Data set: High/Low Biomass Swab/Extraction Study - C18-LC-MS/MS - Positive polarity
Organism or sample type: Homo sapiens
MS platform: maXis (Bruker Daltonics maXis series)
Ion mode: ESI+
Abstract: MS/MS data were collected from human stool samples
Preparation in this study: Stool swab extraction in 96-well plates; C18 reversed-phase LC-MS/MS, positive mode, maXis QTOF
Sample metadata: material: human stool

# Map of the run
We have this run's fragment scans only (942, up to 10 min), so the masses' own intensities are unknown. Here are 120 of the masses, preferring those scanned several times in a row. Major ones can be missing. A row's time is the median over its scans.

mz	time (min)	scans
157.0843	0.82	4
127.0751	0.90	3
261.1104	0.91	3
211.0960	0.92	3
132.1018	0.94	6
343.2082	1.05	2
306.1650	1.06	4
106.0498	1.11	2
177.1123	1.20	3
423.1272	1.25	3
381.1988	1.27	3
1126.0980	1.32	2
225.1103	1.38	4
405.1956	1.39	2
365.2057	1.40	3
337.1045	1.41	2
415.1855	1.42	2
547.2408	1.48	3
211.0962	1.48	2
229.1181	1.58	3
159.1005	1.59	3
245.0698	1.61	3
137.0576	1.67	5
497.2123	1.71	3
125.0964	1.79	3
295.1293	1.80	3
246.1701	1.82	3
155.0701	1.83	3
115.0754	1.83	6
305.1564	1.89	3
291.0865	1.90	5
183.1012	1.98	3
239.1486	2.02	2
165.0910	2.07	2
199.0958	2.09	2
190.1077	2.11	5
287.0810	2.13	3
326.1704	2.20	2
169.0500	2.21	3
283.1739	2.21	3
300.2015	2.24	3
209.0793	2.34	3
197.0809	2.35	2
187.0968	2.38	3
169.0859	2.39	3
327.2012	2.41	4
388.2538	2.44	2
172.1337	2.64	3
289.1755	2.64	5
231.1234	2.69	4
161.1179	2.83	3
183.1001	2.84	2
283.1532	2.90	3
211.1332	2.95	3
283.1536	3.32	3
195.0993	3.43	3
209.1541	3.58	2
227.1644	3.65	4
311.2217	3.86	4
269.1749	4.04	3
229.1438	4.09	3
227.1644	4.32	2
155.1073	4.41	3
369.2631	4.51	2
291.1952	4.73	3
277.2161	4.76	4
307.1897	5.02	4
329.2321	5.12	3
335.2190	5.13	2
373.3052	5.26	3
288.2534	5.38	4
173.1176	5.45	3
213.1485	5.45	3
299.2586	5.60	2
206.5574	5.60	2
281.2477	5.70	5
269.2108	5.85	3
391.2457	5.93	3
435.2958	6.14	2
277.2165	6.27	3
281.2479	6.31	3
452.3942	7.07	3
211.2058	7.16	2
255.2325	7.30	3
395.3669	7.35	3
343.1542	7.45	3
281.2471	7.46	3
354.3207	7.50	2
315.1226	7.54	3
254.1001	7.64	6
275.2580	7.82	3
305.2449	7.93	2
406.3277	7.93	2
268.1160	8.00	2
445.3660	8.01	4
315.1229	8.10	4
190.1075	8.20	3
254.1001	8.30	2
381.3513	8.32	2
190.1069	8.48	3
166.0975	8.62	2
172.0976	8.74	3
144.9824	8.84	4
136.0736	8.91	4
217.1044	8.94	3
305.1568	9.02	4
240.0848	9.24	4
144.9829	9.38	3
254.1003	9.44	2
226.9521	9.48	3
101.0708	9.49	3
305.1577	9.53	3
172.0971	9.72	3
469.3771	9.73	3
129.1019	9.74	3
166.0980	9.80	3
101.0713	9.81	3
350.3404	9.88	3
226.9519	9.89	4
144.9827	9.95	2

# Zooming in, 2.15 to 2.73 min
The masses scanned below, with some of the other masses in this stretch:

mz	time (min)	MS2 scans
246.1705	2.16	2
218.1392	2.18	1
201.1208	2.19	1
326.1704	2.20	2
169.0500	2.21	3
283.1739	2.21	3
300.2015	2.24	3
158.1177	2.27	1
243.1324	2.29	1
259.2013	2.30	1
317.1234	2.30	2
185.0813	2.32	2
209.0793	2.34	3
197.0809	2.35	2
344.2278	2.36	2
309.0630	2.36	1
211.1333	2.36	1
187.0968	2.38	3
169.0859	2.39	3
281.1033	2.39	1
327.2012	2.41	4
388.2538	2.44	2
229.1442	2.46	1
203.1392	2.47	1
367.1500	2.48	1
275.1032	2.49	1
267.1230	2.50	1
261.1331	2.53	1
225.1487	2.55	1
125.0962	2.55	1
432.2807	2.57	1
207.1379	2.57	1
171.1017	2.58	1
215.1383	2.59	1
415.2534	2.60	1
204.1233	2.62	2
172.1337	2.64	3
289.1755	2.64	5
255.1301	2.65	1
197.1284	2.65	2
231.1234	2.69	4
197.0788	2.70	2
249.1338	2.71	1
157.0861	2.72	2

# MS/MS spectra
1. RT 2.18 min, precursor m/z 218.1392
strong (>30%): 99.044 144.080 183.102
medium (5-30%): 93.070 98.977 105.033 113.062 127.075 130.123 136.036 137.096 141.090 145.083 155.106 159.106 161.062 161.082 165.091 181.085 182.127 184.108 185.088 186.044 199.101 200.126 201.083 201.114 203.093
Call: Composition C10H20NO4+; not identified further. Estimated probability 0.99.
Peak formulas, by exact mass: 201.114 C10H17O4+ (loss of NH3) | 183.102 C10H15O3+ (loss of H2O + NH3) | 165.091 C10H13O2+ (loss of 2 H2O + NH3) | 161.082 C7H13O4+ (loss of C3H7N) | 155.106 C9H15O2+ (loss of CH5NO2) | 137.096 C9H13O+ | 127.075 C7H11O2+ (loss of C3H9NO2) | 105.033 C7H5O+ | 99.044 C5H7O2+ | 93.070 C7H9+

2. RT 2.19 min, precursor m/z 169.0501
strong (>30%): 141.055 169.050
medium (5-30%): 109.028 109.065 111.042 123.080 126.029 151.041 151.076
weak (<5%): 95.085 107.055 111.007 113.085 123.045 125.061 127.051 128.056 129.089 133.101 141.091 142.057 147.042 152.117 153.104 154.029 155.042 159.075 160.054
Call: Ion C8H9O4+, likely [M+H]+ of C8H8O4; structure open. Estimated probability 0.83.
Peak formulas, by exact mass: 169.050 precursor | 141.055 C7H9O3+ (loss of CO) | 125.061 C7H9O2+ (loss of CO2) | 123.045 C7H7O2+ (loss of CH2O2) | 111.007 C5H3O3+ (loss of C3H6O) | 109.028 C6H5O2+ (loss of C2H4O2)

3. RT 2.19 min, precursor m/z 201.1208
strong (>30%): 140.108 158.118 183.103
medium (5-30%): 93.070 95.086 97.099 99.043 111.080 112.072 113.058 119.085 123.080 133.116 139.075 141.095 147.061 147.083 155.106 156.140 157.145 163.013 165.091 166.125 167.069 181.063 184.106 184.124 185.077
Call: Unknown.

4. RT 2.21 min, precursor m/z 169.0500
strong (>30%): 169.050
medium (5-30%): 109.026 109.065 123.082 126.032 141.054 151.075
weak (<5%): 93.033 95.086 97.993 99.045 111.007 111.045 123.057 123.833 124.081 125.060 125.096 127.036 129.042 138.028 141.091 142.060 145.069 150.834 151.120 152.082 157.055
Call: Composition C8H9O4+; not identified further. Estimated probability 0.95.
Peak formulas, by exact mass: 169.050 precursor | 141.054 C7H9O3+ (loss of CO) | 125.060 C7H9O2+ (loss of CO2) | 111.045 C6H7O2+ (loss of C2H2O2) | 111.007 C5H3O3+ (loss of C3H6O) | 99.045 C5H7O2+ (loss of C3H2O2) | 93.033 C6H5O+ (loss of C2H4O3)

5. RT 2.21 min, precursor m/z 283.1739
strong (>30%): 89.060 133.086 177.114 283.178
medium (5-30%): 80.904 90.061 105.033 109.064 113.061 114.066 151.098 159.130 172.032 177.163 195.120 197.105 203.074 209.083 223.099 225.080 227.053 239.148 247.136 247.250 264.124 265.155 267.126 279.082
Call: [M+H]+ of C12H26O7; best candidate, uncertain: Hexaethylene glycol, OCCOCCOCCOCCOCCOCCO.

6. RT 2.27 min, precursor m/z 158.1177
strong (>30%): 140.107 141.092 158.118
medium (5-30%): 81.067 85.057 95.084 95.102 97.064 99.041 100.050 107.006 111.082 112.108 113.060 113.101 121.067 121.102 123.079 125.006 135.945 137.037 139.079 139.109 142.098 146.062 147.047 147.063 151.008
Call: Composition C8H16NO2+; not identified further.

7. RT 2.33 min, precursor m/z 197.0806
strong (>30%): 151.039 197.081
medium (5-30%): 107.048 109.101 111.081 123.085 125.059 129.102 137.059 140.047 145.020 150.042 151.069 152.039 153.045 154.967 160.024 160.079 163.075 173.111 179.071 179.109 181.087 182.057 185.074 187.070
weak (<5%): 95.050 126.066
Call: Composition C10H13O4+; not identified further. Estimated probability 0.96.
Peak formulas, by exact mass: 197.081 precursor | 179.071 C10H11O3+ (loss of H2O) | 151.039 C8H7O3+ (loss of C2H6O) | 137.059 C8H9O2+ (loss of C2H4O2) | 125.059 C7H9O2+ (loss of C3H4O2) | 111.081 C7H11O+ (loss of C3H2O3) | 109.101 C8H13+ (loss of C2O4) | 107.048 C7H7O+ (loss of C3H6O3) | 95.050 C6H7O+

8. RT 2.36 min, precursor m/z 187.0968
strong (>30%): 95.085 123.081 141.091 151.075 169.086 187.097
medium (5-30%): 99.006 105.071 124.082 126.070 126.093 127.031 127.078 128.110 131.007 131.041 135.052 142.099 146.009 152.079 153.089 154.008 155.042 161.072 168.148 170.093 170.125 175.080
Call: Composition C9H15O4+; not identified further. Estimated probability 0.99.
Peak formulas, by exact mass: 187.097 precursor | 169.086 C9H13O3+ (loss of H2O) | 151.075 C9H11O2+ (loss of 2 H2O) | 141.091 C8H13O2+ (loss of CH2O2) | 123.081 C8H11O+ (loss of CH2O2 + H2O) | 105.071 C8H9+ | 99.006 C4H3O3+ (loss of C5H12O) | 95.085 C7H11+ (loss of C2H4O4)

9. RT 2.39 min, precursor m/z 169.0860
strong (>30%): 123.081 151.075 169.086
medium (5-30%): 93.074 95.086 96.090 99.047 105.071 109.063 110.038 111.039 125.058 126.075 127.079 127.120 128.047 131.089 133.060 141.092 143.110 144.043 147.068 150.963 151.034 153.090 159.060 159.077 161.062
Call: Composition C9H13O3+; not identified further. Estimated probability 1.00.
Peak formulas, by exact mass: 169.086 precursor | 151.075 C9H11O2+ (loss of H2O) | 141.092 C8H13O2+ (loss of CO) | 125.058 C7H9O2+ (loss of C2H4O) | 123.081 C8H11O+ (loss of CH2O2) | 105.071 C8H9+ (loss of CH2O2 + H2O) | 95.086 C7H11+ (loss of C2H2O3)

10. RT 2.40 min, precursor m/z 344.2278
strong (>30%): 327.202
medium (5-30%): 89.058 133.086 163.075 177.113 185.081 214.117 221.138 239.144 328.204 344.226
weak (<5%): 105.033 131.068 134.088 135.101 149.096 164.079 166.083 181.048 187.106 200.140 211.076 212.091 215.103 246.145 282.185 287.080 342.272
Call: [M+NH4]+ of C14H30O8, probably heptaethylene glycol, OCCOCCOCCOCCOCCOCCOCCO. Estimated probability 0.87. Likely class: Organooxygen compounds. A better scan would help confirm this.
Ranked candidates for C14H30O8 [M+NH4]+: heptaethylene glycol, OCCOCCOCCOCCOCCOCCOCCO, p=0.87 | other, p=0.13
Peak formulas, by exact mass: 344.226 precursor | 327.202 C14H31O8+ (loss of NH3) | 185.081 C9H13O4+ | 177.113 C8H17O4+ (*CCOCCOCCOCCO) | 163.075 C10H11O2+ | 133.086 C6H13O3+ (*CCOCCOCCO)

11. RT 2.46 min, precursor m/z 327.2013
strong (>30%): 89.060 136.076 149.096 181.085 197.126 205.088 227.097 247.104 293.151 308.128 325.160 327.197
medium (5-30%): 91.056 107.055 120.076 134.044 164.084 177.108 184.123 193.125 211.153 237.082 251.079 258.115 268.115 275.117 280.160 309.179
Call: Appears at about the same time as scan 10, and the two masses fit one molecule, C14H30O8, as [M+NH4]+ there and [M+H]+ here. From this scan alone: Small ions: 89.060 C4H9O2+.

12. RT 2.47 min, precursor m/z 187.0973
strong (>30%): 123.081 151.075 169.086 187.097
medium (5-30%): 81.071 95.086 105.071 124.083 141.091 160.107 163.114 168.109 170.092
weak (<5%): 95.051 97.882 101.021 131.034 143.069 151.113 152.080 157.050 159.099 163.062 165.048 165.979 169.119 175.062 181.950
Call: Ion C9H15O4+, likely [M+H]+ of C9H14O4; structure open. Estimated probability 0.90.
Peak formulas, by exact mass: 187.097 precursor | 169.086 C9H13O3+ (loss of H2O) | 151.075 C9H11O2+ (loss of 2 H2O) | 141.091 C8H13O2+ (loss of CH2O2) | 131.034 C5H7O4+ (loss of C4H8) | 123.081 C8H11O+ (loss of CH2O2 + H2O) | 105.071 C8H9+ | 95.086 C7H11+ (loss of C2H4O4) | 95.051 C6H7O+ (loss of C3H8O3) | 81.071 C6H9+

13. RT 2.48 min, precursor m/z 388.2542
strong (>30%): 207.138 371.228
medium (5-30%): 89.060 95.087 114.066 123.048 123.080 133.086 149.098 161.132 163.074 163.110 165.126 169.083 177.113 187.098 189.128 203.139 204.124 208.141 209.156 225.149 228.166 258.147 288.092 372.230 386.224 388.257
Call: [M+NH4]+ of C16H34O9, probably Octaethylene glycol, OCCOCCOCCOCCOCCOCCOCCOCCO. Estimated probability 0.79. Likely class: Organooxygen compounds.
Ranked candidates for C16H34O9 [M+NH4]+: Octaethylene glycol, OCCOCCOCCOCCOCCOCCOCCOCCO, p=0.79 | other, p=0.21
Peak formulas, by exact mass: 388.257 precursor | 371.228 C16H35O9+ (loss of NH3) | 225.149 C13H21O3+ | 207.138 C13H19O2+ | 204.124 C9H18NO4+ | 189.128 C13H17O+ | 187.098 C9H15O4+ | 177.113 C8H17O4+ (*CCOCCOCCOCCO) | 163.074 C10H11O2+ | 161.132 C12H17+ | 133.086 C6H13O3+ (*CCOCCOCCO) | 123.080 C8H11O+ | 95.087 C7H11+ | 89.060 C4H9O2+ (*CCOCCO)

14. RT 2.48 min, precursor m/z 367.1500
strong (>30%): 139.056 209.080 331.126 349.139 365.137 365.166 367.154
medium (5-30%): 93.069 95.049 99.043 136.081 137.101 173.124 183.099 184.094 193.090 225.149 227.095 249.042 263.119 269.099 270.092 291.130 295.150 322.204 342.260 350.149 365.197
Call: Neutral losses: H2O to 349.139, 2 H2O to 331.126. Ranked ion formulas (unconfirmed): C17H23N2O7+, score 0.68. The first would be C17H22N2O7 as [M+H]+. Under C17H23N2O7+: fragment formulas: 349.139 C17H21N2O6+, 331.126 C17H19N2O5+, 225.149 C13H21O3+, 209.080 C11H13O4+, 183.099 C5H15N2O5+, 139.056 C11H7+, 99.043 C5H7O2+, 95.049 C6H7O+, 93.069 C7H9+.

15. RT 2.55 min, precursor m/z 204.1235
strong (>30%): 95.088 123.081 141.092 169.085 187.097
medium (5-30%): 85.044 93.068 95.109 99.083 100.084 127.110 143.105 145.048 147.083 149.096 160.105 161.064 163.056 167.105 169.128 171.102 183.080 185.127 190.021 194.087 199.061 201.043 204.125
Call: Composition C9H18NO4+; not identified further. Some main peaks are unassigned, so the spectrum may be mixed.

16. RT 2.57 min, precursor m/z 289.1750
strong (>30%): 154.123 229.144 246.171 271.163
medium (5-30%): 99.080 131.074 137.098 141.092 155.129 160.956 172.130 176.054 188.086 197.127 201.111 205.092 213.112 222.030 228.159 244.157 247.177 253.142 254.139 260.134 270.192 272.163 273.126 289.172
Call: Neutral losses: H2O to 271.163, H2O + NH3 to 254.139. Ranked ion formulas (unconfirmed): C13H25N2O5+, score 0.84. The first would be C13H24N2O5 as [M+H]+. Under C13H25N2O5+: assigned ions: 271.163 C13H23N2O4+, 254.139 C13H20NO4+, 246.171 C12H24NO4+, 229.144 C12H21O4+, 228.159 C12H22NO3+, 213.112 C11H17O4+, 201.111 C10H17O4+, 197.127 C10H17N2O2+, 176.054 C6H10NO5+, 154.123 C9H16NO+, 141.092 C8H13O2+, 137.098 C9H13O+, 99.080 C6H11O+.

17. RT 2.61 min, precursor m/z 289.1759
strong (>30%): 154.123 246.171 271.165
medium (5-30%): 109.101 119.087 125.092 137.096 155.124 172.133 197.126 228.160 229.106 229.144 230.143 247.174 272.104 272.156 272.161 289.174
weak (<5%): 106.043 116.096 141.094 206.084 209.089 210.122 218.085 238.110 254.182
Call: Neutral losses: H2O to 271.165, HNCO to 246.171. Ranked ion formulas (unconfirmed): C13H25N2O5+, score 0.85. The first would be C13H24N2O5 as [M+H]+. Under C13H25N2O5+: fragment formulas: 271.165 C13H23N2O4+, 246.171 C12H24NO4+, 229.144 C12H21O4+, 229.106 C11H17O5+, 228.160 C12H22NO3+, 172.133 C9H18NO2+, 154.123 C9H16NO+, 137.096 C9H13O+, 109.101 C8H13+.

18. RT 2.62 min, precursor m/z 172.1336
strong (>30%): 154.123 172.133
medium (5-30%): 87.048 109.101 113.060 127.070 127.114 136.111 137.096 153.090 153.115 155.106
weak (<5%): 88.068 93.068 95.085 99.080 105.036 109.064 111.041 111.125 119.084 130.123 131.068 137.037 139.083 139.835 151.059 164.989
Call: Composition C9H18NO2+; not identified further. Possibly formed in the source. Estimated probability 1.00.
Peak formulas, by exact mass: 172.133 precursor | 155.106 C9H15O2+ (loss of NH3) | 154.123 C9H16NO+ (loss of H2O) | 137.096 C9H13O+ (loss of H2O + NH3) | 136.111 C9H14N+ (loss of 2 H2O) | 130.123 C7H16NO+ (loss of C2H2O) | 113.060 C6H9O2+ (loss of C3H9N) | 109.101 C8H13+ (loss of CH5NO2) | 109.064 C7H9O+ | 99.080 C6H11O+ (loss of C3H7NO) | 95.085 C7H11+ (loss of C2H7NO2) | 93.068 C7H9+

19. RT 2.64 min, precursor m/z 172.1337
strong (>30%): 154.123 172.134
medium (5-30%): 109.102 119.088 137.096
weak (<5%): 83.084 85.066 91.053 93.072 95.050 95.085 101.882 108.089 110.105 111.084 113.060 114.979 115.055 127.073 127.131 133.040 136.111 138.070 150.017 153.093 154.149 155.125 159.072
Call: Composition C9H18NO2+; not identified further. Possibly formed in the source. Estimated probability 1.00.
Peak formulas, by exact mass: 172.134 precursor | 154.123 C9H16NO+ (loss of H2O) | 137.096 C9H13O+ (loss of H2O + NH3) | 113.060 C6H9O2+ (loss of C3H9N) | 109.102 C8H13+ (loss of CH5NO2) | 95.085 C7H11+ (loss of C2H7NO2)

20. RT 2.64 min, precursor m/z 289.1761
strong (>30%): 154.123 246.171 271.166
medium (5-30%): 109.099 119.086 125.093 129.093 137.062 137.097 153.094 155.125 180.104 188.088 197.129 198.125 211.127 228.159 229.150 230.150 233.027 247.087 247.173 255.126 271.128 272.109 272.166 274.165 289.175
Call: Neutral losses: H2O to 271.166, HNCO to 246.171, C6H6 to 211.127. Ranked ion formulas (unconfirmed): C13H25N2O5+, score 0.91. The first would be C13H24N2O5 as [M+H]+. Under C13H25N2O5+: assigned ions: 271.166 C13H23N2O4+, 246.171 C12H24NO4+, 228.159 C12H22NO3+, 211.127 C7H19N2O5+, 197.129 C10H17N2O2+, 154.123 C9H16NO+, 137.097 C9H13O+, 119.086 C9H11+.

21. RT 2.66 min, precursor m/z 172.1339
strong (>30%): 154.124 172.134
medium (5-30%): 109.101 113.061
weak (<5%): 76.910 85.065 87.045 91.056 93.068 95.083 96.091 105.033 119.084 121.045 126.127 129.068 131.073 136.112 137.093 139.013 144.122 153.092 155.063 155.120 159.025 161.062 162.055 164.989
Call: [M+H]+ of C9H17NO2; best candidate, uncertain: gabapentin, NCC1(CC(=O)O)CCCCC1. Estimated probability 0.56.
Ranked candidates for C9H17NO2 [M+H]+: gabapentin, NCC1(CC(=O)O)CCCCC1, p=0.56 | 7-amino-2-ethylideneheptanoic acid, CC=C(CCCCCN)C(=O)O, p=0.06 | other, p=0.38
Peak formulas, by exact mass: 172.134 precursor | 154.124 C9H16NO+ (loss of H2O) | 136.112 C9H14N+ (loss of 2 H2O) | 126.127 C8H16N+ (loss of CH2O2) | 119.084 C9H11+ (loss of 2 H2O + NH3) | 113.061 C6H9O2+ (loss of C3H9N) | 109.101 C8H13+ (loss of CH5NO2) | 91.056 C7H7+ | 87.045 C4H7O2+ (loss of C5H11N) | 85.065 C5H9O+ (loss of C4H9NO)

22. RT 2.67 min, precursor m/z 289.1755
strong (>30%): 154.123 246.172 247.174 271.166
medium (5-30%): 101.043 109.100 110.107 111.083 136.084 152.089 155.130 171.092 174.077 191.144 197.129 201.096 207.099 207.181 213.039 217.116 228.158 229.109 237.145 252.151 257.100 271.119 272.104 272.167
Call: Tentative composition C13H25N2O5+. The call may need more than this one scan. Estimated probability 0.57.
Peak formulas, by exact mass: 271.166 C13H23N2O4+ (loss of H2O) | 246.172 C12H24NO4+ (loss of HNCO) | 237.145 C9H21N2O5+ (loss of C4H4) | 229.109 C11H17O5+ (loss of C2H8N2) | 228.158 C12H22NO3+ (loss of CH3NO2) | 217.116 C9H17N2O4+ (loss of C4H8O) | 207.099 C7H15N2O5+ (loss of C6H10) | 197.129 C10H17N2O2+ (loss of C3H8O3) | 174.077 C7H12NO4+ | 171.092 C11H11N2+ | 154.123 C9H16NO+ | 109.100 C8H13+

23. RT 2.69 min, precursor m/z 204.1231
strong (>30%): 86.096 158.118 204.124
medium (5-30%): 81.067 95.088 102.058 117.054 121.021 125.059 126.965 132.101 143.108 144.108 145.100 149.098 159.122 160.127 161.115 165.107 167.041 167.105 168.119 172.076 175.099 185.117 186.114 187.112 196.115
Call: Composition C9H18NO4+; not identified further. Estimated probability 0.99. Likely class: Carboxylic acids and derivatives.
Peak formulas, by exact mass: 204.124 precursor | 186.114 C9H16NO3+ (loss of H2O) | 158.118 C8H16NO2+ (loss of CH2O2) | 143.108 C8H15O2+ (loss of CH3NO2) | 132.101 C6H14NO2+ (loss of C3H4O2) | 125.059 C7H9O2+ | 117.054 C5H9O3+ (loss of C4H9NO) | 86.096 C5H12N+

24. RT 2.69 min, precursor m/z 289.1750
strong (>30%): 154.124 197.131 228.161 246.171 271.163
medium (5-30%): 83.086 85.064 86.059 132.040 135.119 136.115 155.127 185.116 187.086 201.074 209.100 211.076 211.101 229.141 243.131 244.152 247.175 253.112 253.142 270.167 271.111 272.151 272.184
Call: Neutral losses: H2O to 271.163, CH3NO to 244.152, C2H6O to 243.131. Ranked ion formulas (unconfirmed): C13H25N2O5+, score 0.78. The first would be C13H24N2O5 as [M+H]+. Under C13H25N2O5+: assigned product ions: 272.151 C13H22NO5+, 271.163 C13H23N2O4+, 246.171 C12H24NO4+, 228.161 C12H22NO3+, 201.074 C9H13O5+, 197.131 C10H17N2O2+, 187.086 C11H11N2O+, 185.116 C10H17O3+, 154.124 C9H16NO+, 86.059 C4H8NO+, 85.064 C5H9O+, 83.086 C6H11+.

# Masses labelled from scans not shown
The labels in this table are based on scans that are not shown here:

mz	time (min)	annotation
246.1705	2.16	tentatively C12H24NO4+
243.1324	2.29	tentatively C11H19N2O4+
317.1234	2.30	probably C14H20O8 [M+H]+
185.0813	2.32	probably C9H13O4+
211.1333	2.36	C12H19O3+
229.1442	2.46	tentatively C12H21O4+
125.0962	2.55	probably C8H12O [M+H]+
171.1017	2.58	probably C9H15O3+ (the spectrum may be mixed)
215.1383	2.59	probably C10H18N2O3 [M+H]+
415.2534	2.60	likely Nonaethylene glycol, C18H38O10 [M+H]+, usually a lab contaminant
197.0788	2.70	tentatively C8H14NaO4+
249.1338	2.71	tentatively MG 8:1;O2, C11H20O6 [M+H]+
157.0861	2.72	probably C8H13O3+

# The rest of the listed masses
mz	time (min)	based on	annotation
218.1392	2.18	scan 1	C10H20NO4+
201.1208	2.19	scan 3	not assigned
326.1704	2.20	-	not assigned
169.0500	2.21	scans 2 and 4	probably C8H8O4 [M+H]+
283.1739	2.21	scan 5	tentatively Hexaethylene glycol, C12H26O7 [M+H]+, usually a lab contaminant
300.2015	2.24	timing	probably [M+NH4]+ of the molecule that gives 283.1739 (tentatively Hexaethylene glycol), usually a lab contaminant
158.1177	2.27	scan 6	probably C8H16NO2+
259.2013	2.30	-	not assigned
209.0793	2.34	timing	probably [M+Na]+ of the molecule that gives 187.0968 (C9H14O4)
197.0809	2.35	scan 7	C10H13O4+
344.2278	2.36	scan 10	likely heptaethylene glycol, C14H30O8 [M+NH4]+, usually a lab contaminant
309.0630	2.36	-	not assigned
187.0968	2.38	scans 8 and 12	probably C9H14O4 [M+H]+
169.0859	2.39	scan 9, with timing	probably [M+H-H2O]+ of the molecule that gives 187.0968 (C9H14O4)
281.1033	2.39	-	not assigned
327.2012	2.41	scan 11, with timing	probably [M+H]+ of the molecule that gives 344.2278 (likely heptaethylene glycol), usually a lab contaminant
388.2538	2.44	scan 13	likely Octaethylene glycol, C16H34O9 [M+NH4]+, usually a lab contaminant
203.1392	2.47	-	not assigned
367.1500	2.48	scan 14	not assigned
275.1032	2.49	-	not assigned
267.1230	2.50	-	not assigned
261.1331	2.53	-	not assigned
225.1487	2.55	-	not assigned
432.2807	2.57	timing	probably [M+NH4]+ of the molecule that gives 415.2534 (likely Nonaethylene glycol), usually a lab contaminant
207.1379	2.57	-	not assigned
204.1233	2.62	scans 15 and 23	probably C9H18NO4+ (the spectrum may be mixed)
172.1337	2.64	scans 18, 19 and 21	tentatively gabapentin, C9H17NO2 [M+H]+
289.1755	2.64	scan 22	tentatively C13H25N2O5+
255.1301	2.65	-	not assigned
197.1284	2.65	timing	probably [M+H-H2O]+ of the molecule that gives 215.1383 (C10H18N2O3)
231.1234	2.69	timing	probably [M+H-H2O]+ of the molecule that gives 249.1338 (tentatively MG 8:1;O2)

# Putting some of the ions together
- At 2.21 min, 2 masses probably come from one molecule, tentatively Hexaethylene glycol (C12H26O7), usually a lab contaminant: 283.1739 [M+H]+ and 300.2015 [M+NH4]+.
- At 2.36 min, 2 masses probably come from one molecule, likely heptaethylene glycol (C14H30O8), usually a lab contaminant: 344.2278 [M+NH4]+ and 327.2012 [M+H]+.
- At 2.38 min, 3 masses probably come from one molecule, C9H14O4: 187.0968 [M+H]+, 209.0793 [M+Na]+ and 169.0859 [M+H-H2O]+.
- At 2.59 min, 2 masses probably come from one molecule, C10H18N2O3: 215.1383 [M+H]+ and 197.1284 [M+H-H2O]+.
- At 2.60 min, 2 masses probably come from one molecule, likely Nonaethylene glycol (C18H38O10), usually a lab contaminant: 415.2534 [M+H]+ and 432.2807 [M+NH4]+.
- At 2.71 min, 2 masses probably come from one molecule, tentatively MG 8:1;O2 (C11H20O6): 249.1338 [M+H]+ and 231.1234 [M+H-H2O]+.